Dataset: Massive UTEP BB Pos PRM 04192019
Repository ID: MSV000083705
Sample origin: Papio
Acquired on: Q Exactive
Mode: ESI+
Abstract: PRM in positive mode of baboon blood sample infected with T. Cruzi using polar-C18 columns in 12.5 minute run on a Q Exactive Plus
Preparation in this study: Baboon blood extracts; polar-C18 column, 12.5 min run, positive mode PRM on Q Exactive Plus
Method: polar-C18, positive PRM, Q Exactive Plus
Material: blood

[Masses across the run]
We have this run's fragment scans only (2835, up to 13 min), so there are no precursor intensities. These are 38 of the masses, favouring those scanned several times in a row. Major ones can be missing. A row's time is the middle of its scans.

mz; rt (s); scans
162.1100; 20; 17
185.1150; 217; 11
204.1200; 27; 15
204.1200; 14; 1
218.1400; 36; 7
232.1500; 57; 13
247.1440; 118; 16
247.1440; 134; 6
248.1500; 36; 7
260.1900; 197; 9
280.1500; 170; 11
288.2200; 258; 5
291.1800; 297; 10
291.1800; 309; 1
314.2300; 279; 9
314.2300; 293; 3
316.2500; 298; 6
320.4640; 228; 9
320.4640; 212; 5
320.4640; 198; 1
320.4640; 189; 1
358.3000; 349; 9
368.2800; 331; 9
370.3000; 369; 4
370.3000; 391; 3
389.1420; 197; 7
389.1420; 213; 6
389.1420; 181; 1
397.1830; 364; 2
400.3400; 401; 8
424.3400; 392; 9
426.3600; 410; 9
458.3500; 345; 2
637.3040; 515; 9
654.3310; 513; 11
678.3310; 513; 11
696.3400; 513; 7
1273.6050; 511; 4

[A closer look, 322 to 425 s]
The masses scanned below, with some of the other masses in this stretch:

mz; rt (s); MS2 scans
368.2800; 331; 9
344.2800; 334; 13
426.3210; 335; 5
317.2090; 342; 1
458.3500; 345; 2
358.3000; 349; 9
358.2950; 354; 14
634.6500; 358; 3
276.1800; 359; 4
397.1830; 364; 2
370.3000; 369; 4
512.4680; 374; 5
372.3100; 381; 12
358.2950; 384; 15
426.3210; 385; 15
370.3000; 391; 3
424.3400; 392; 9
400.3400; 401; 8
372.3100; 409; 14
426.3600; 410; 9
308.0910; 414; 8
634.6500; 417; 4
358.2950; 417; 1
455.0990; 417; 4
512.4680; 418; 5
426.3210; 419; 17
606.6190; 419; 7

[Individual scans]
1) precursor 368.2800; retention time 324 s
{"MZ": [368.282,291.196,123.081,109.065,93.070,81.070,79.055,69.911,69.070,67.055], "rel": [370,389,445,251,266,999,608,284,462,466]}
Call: Composition C21H38NO4+; not identified further.
Annotated peaks:
67.055 C5H7+
69.070 C5H9+
79.055 C6H7+
81.070 C6H9+
93.070 C7H9+
109.065 C7H9O+
123.081 C8H11O+
291.196 C18H27O3+
368.282 C21H38NO4+ (precursor)

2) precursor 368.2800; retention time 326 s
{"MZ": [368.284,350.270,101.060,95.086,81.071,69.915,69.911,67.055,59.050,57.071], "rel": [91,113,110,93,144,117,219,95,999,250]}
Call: Best ion formula, uncertain: C21H38NO4+.
Annotated peaks:
57.071 C4H9+
59.050 C3H7O+
67.055 C5H7+
81.071 C6H9+
95.086 C7H11+
101.060 C5H9O2+
350.270 C21H36NO3+ (loss of H2O)
368.284 C21H38NO4+ (precursor)

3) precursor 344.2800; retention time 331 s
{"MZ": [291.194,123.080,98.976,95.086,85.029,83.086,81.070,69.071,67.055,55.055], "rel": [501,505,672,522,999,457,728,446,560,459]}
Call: Composition C19H38NO4+; not identified further.
Annotated peaks:
55.055 C4H7+
67.055 C5H7+
69.071 C5H9+
81.070 C6H9+
83.086 C6H11+
85.029 C4H5O2+
95.086 C7H11+
123.080 C8H11O+

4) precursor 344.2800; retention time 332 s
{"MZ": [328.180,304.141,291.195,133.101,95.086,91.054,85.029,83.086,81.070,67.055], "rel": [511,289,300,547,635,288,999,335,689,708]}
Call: Composition C19H38NO4+; not identified further. Likely class: Fatty Acyls.
Annotated peaks:
67.055 C5H7+
81.070 C6H9+
83.086 C6H11+
85.029 C4H5O2+
91.054 C7H7+
95.086 C7H11+
133.101 C10H13+

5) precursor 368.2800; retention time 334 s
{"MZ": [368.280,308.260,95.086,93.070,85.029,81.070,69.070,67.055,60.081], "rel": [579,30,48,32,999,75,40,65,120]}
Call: Composition C21H38NO4+; not identified further.
Annotated peaks:
60.081 C3H10N+
67.055 C5H7+
81.070 C6H9+
85.029 C4H5O2+
95.086 C7H11+
368.280 C21H38NO4+ (precursor)

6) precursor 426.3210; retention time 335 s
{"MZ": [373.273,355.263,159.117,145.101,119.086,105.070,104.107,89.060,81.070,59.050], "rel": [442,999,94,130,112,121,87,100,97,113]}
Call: Composition C24H44NO5+; not identified further.
Annotated peaks:
59.050 C3H7O+
81.070 C6H9+
105.070 C8H9+
119.086 C9H11+
145.101 C11H13+
159.117 C12H15+
355.263 C24H35O2+
373.273 C24H37O3+ (loss of 2 H2O + NH3)

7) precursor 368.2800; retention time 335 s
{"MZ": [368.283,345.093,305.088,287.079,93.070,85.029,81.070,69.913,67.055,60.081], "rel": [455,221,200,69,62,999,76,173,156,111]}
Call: Composition C21H38NO4+; not identified further. Likely class: Fatty Acyls.
Annotated peaks:
60.081 C3H10N+
67.055 C5H7+
81.070 C6H9+
85.029 C4H5O2+
93.070 C7H9+
368.283 C21H38NO4+ (precursor)

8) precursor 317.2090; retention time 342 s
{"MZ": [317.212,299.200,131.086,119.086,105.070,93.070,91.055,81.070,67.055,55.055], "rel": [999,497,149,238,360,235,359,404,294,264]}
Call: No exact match. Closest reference: Prostaglandin A1, CCCCCC(O)C=CC1C=CC(=O)C1CCCCCCC(=O)O ([M+H-H2O]+ 319.2268), shifted by -2.0157 (-H2). That gives C20H29O3+. The link is tentative.
Annotated peaks:
55.055 C4H7+
67.055 C5H7+
81.070 C6H9+
91.055 C7H7+
93.070 C7H9+
105.070 C8H9+
119.086 C9H11+ (loss of C11H18O3)
131.086 C10H11+ (loss of C10H18O3)
299.200 C20H27O2+ (loss of H2O)
317.212 C20H29O3+ (precursor)

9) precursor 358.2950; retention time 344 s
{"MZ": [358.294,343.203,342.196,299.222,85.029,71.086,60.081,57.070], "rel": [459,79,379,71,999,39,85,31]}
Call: acylcarnitine; CAR 13:0; C20H39NO4; [M+H]+.
Annotated peaks:
60.081 C3H10N+
85.029 C4H5O2+
299.222 C17H31O4+ (loss of C3H9N)
358.294 C20H40NO4+ (precursor)

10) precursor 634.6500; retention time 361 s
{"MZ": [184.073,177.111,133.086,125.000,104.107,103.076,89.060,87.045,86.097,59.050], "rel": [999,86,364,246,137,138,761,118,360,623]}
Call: By mass alone: 104.107 C5H14NO+, 89.060 C4H9O2+, 87.045 C4H7O2+, 86.097 C5H12N+, 59.050 C3H7O+. Commonly read as 89.060 (polyethylene glycol unit), though other structures fit. Formula: undetermined. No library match.

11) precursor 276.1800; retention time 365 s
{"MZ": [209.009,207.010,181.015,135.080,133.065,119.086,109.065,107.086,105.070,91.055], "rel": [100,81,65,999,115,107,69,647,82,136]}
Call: Best ion formula, uncertain: C13H26NO5+. A better scan would help confirm this.
Annotated peaks:
91.055 C7H7+
105.070 C8H9+
107.086 C8H11+
109.065 C7H9O+
119.086 C9H11+
133.065 C9H9O+
135.080 C9H11O+

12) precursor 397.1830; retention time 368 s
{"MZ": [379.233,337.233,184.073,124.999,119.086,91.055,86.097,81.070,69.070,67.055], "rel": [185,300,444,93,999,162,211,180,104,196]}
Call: By mass alone: 119.086 C9H11+, 91.055 C7H7+, 86.097 C5H12N+, 81.070 C6H9+, 69.070 C5H9+, 67.055 C5H7+. Commonly read as 91.055 (benzyl or tropylium), though other structures fit. Formula: undetermined. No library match.

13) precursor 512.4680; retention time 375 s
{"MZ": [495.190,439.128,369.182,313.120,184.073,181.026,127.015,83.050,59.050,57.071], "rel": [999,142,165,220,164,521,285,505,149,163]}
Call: By mass alone: 59.050 C3H7O+, 57.071 C4H9+. Formula: undetermined. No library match.

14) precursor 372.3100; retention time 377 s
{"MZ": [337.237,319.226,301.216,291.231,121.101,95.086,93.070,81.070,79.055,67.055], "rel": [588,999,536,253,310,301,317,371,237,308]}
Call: Best ion formula, uncertain: C21H42NO4+. A better scan would help confirm this.
Annotated peaks:
67.055 C5H7+
79.055 C6H7+
81.070 C6H9+
93.070 C7H9+
95.086 C7H11+
121.101 C9H13+
291.231 C19H31O2+

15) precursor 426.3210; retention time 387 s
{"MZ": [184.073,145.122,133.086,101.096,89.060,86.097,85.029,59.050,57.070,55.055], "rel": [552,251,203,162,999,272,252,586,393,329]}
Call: By mass alone: 89.060 C4H9O2+, 86.097 C5H12N+, 85.029 C4H5O2+, 59.050 C3H7O+, 57.070 C4H9+, 55.055 C4H7+. Commonly read as 89.060 (polyethylene glycol unit), though other structures fit. Formula: undetermined. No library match.

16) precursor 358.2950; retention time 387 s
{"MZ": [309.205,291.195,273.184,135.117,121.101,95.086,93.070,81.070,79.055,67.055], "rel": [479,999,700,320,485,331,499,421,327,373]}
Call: Composition C20H40NO4+; not identified further. A better scan would help confirm this.
Annotated peaks:
67.055 C5H7+
79.055 C6H7+
81.070 C6H9+
93.070 C7H9+
95.086 C7H11+
121.101 C9H13+
135.117 C10H15+

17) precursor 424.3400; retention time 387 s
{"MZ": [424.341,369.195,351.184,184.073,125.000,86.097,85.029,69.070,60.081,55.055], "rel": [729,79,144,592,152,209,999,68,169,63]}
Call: By mass alone: 86.097 C5H12N+, 85.029 C4H5O2+, 69.070 C5H9+, 60.081 C3H10N+, 55.055 C4H7+. Commonly read as 85.029 (the acylcarnitine marker), though other structures fit. Formula: undetermined. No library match.

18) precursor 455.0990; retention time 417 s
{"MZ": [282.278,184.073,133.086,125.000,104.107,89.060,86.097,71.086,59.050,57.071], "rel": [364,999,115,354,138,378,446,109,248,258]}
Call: By mass alone: 104.107 C5H14NO+, 89.060 C4H9O2+, 86.097 C5H12N+, 71.086 C5H11+, 59.050 C3H7O+, 57.071 C4H9+. Commonly read as 89.060 (polyethylene glycol unit), though other structures fit. Formula: undetermined. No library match.

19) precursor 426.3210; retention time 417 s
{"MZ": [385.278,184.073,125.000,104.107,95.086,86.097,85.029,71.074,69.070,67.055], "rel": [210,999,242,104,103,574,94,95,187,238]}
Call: By mass alone: 104.107 C5H14NO+, 95.086 C7H11+, 86.097 C5H12N+, 85.029 C4H5O2+, 69.070 C5H9+, 67.055 C5H7+. Formula: undetermined. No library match.

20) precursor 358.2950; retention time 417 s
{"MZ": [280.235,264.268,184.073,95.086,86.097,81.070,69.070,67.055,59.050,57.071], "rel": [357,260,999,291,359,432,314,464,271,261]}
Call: By mass alone: 95.086 C7H11+, 86.097 C5H12N+, 81.070 C6H9+, 69.070 C5H9+, 67.055 C5H7+, 59.050 C3H7O+, 57.071 C4H9+. Formula: undetermined. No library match.

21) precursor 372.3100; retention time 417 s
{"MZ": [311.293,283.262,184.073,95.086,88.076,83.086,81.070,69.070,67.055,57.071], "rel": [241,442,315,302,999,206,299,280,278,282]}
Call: By mass alone: 95.086 C7H11+, 88.076 C4H10NO+, 83.086 C6H11+, 81.070 C6H9+, 69.070 C5H9+, 67.055 C5H7+, 57.071 C4H9+. Formula: undetermined. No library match.

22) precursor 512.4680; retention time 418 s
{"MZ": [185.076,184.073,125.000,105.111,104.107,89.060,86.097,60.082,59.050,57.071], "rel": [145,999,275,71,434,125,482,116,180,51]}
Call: By mass alone: 104.107 C5H14NO+, 89.060 C4H9O2+, 86.097 C5H12N+, 60.082 C3H10N+, 59.050 C3H7O+, 57.071 C4H9+. Commonly read as 104.107 (choline), though other structures fit. Formula: undetermined. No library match.

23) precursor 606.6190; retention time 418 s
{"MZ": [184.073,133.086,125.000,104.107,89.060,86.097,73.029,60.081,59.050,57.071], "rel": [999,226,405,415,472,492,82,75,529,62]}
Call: By mass alone: 104.107 C5H14NO+, 89.060 C4H9O2+, 86.097 C5H12N+, 73.029 C3H5O2+, 60.081 C3H10N+, 59.050 C3H7O+, 57.071 C4H9+. Commonly read as 104.107 (choline), 89.060 (polyethylene glycol unit), though other structures fit. Formula: undetermined. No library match.

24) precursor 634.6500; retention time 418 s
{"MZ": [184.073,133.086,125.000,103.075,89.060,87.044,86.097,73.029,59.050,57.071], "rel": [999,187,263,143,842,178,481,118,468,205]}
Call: By mass alone: 89.060 C4H9O2+, 87.044 C4H7O2+, 86.097 C5H12N+, 73.029 C3H5O2+, 59.050 C3H7O+, 57.071 C4H9+. Commonly read as 89.060 (polyethylene glycol unit), though other structures fit. Formula: undetermined. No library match.

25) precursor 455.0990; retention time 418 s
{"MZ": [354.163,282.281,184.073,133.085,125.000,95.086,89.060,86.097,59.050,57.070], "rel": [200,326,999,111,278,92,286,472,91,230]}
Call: By mass alone: 95.086 C7H11+, 89.060 C4H9O2+, 86.097 C5H12N+, 59.050 C3H7O+, 57.070 C4H9+. Commonly read as 89.060 (polyethylene glycol unit), though other structures fit. Formula: undetermined. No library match.

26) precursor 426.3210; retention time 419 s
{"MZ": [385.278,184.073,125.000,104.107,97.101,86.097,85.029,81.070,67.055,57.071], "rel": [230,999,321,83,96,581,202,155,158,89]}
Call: By mass alone: 104.107 C5H14NO+, 97.101 C7H13+, 86.097 C5H12N+, 85.029 C4H5O2+, 81.070 C6H9+, 67.055 C5H7+, 57.071 C4H9+. Formula: undetermined. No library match.

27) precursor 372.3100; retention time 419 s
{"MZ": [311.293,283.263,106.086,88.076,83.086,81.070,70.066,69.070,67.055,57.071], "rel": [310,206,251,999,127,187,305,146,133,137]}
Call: Best ion formula, uncertain: C21H42NO4+.
Annotated peaks:
57.071 C4H9+
67.055 C5H7+
69.070 C5H9+
81.070 C6H9+
83.086 C6H11+
283.263 C18H35O2+ (loss of C3H7NO2)
311.293 C20H39O2+ (loss of CH3NO2)

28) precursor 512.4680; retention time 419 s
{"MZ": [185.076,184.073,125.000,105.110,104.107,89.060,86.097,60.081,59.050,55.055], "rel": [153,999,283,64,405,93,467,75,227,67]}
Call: By mass alone: 104.107 C5H14NO+, 89.060 C4H9O2+, 86.097 C5H12N+, 60.081 C3H10N+, 59.050 C3H7O+, 55.055 C4H7+. Commonly read as 104.107 (choline), though other structures fit. Formula: undetermined. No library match.

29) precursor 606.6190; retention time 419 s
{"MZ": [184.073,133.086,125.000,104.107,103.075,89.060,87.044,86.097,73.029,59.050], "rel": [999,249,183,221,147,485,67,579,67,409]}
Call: By mass alone: 104.107 C5H14NO+, 89.060 C4H9O2+, 87.044 C4H7O2+, 86.097 C5H12N+, 73.029 C3H5O2+, 59.050 C3H7O+. Commonly read as 104.107 (choline), 89.060 (polyethylene glycol unit), though other structures fit. Formula: undetermined. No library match.

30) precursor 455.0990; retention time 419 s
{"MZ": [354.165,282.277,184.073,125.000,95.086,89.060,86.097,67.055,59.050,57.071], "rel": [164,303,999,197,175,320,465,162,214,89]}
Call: By mass alone: 95.086 C7H11+, 89.060 C4H9O2+, 86.097 C5H12N+, 67.055 C5H7+, 59.050 C3H7O+, 57.071 C4H9+. Commonly read as 89.060 (polyethylene glycol unit), though other structures fit. Formula: undetermined. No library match.

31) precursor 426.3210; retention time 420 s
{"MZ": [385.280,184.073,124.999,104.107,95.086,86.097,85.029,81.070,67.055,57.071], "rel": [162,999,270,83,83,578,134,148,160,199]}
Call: By mass alone: 104.107 C5H14NO+, 95.086 C7H11+, 86.097 C5H12N+, 85.029 C4H5O2+, 81.070 C6H9+, 67.055 C5H7+, 57.071 C4H9+. Formula: undetermined. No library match.

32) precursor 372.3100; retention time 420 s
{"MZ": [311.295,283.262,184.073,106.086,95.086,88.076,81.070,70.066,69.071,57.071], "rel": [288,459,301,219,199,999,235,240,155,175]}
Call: By mass alone: 106.086 C4H12NO2+, 95.086 C7H11+, 88.076 C4H10NO+, 81.070 C6H9+, 70.066 C4H8N+, 69.071 C5H9+, 57.071 C4H9+. Commonly read as 70.066 (proline immonium), though other structures fit. Formula: undetermined. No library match.

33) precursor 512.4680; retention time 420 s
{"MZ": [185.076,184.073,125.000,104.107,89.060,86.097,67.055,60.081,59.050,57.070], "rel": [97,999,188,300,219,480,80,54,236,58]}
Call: By mass alone: 104.107 C5H14NO+, 89.060 C4H9O2+, 86.097 C5H12N+, 67.055 C5H7+, 60.081 C3H10N+, 59.050 C3H7O+, 57.070 C4H9+. Commonly read as 104.107 (choline), 89.060 (polyethylene glycol unit), though other structures fit. Formula: undetermined. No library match.

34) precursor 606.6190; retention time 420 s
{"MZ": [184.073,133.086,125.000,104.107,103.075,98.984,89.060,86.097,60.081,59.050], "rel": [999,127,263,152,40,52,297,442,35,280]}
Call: By mass alone: 104.107 C5H14NO+, 89.060 C4H9O2+, 86.097 C5H12N+, 59.050 C3H7O+. Commonly read as 104.107 (choline), 89.060 (polyethylene glycol unit), though other structures fit. Formula: undetermined. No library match.

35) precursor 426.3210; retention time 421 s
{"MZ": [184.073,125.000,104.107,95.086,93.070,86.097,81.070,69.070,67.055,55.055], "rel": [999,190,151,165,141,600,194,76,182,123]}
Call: By mass alone: 104.107 C5H14NO+, 95.086 C7H11+, 93.070 C7H9+, 86.097 C5H12N+, 81.070 C6H9+, 69.070 C5H9+, 67.055 C5H7+, 55.055 C4H7+. Commonly read as 104.107 (choline), though other structures fit. Formula: undetermined. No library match.

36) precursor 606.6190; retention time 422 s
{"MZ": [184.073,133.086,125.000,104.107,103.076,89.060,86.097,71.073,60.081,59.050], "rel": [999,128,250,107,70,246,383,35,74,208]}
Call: By mass alone: 104.107 C5H14NO+, 89.060 C4H9O2+, 86.097 C5H12N+, 60.081 C3H10N+, 59.050 C3H7O+. Commonly read as 89.060 (polyethylene glycol unit), though other structures fit. Formula: undetermined. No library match.

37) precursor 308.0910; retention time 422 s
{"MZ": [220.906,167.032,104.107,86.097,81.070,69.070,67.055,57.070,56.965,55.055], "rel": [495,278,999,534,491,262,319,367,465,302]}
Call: By mass alone: 104.107 C5H14NO+, 86.097 C5H12N+, 81.070 C6H9+, 69.070 C5H9+, 67.055 C5H7+, 57.070 C4H9+, 55.055 C4H7+. Commonly read as 104.107 (choline), 86.097 (leucine or isoleucine immonium), though other structures fit. Formula: undetermined. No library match.

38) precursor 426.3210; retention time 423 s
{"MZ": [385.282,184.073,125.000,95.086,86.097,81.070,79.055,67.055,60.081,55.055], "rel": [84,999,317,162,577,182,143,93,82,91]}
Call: By mass alone: 95.086 C7H11+, 86.097 C5H12N+, 81.070 C6H9+, 79.055 C6H7+, 67.055 C5H7+, 60.081 C3H10N+, 55.055 C4H7+. Formula: undetermined. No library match.

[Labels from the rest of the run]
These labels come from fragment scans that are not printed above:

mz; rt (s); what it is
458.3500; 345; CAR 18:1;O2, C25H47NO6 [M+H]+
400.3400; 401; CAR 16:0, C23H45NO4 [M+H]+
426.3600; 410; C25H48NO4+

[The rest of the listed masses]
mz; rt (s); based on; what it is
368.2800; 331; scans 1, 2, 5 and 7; C21H38NO4+
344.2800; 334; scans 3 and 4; C19H38NO4+
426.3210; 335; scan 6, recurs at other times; C24H44NO5+ (perhaps background, or a peak's tail)
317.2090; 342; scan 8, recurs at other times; C20H29O3+ (perhaps background, or a peak's tail)
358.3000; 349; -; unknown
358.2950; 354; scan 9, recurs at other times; CAR 13:0, C20H39NO4 [M+H]+ (perhaps background, or a peak's tail)
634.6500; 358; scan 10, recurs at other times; unknown (perhaps background, or a peak's tail)
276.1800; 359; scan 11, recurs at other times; tentatively C13H26NO5+ (perhaps background, or a peak's tail)
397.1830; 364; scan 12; unknown
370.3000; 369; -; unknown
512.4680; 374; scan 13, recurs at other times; unknown (perhaps background, or a peak's tail)
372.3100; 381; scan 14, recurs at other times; tentatively C21H42NO4+ (perhaps background, or a peak's tail)
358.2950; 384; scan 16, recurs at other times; probably C20H40NO4+ (perhaps background, or a peak's tail)
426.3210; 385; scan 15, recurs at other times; unknown (perhaps background, or a peak's tail)
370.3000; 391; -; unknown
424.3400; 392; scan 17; unknown
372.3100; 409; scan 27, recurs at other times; tentatively C21H42NO4+ (perhaps background, or a peak's tail)
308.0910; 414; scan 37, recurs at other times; unknown (perhaps background, or a peak's tail)
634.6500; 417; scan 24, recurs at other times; unknown (perhaps background, or a peak's tail)
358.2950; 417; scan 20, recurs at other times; unknown (perhaps background, or a peak's tail)
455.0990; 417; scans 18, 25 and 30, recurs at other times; unknown (perhaps background, or a peak's tail)
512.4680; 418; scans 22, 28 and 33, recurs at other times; unknown (perhaps background, or a peak's tail)
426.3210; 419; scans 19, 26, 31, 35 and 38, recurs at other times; unknown (perhaps background, or a peak's tail)
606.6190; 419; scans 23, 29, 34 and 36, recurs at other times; unknown (perhaps background, or a peak's tail)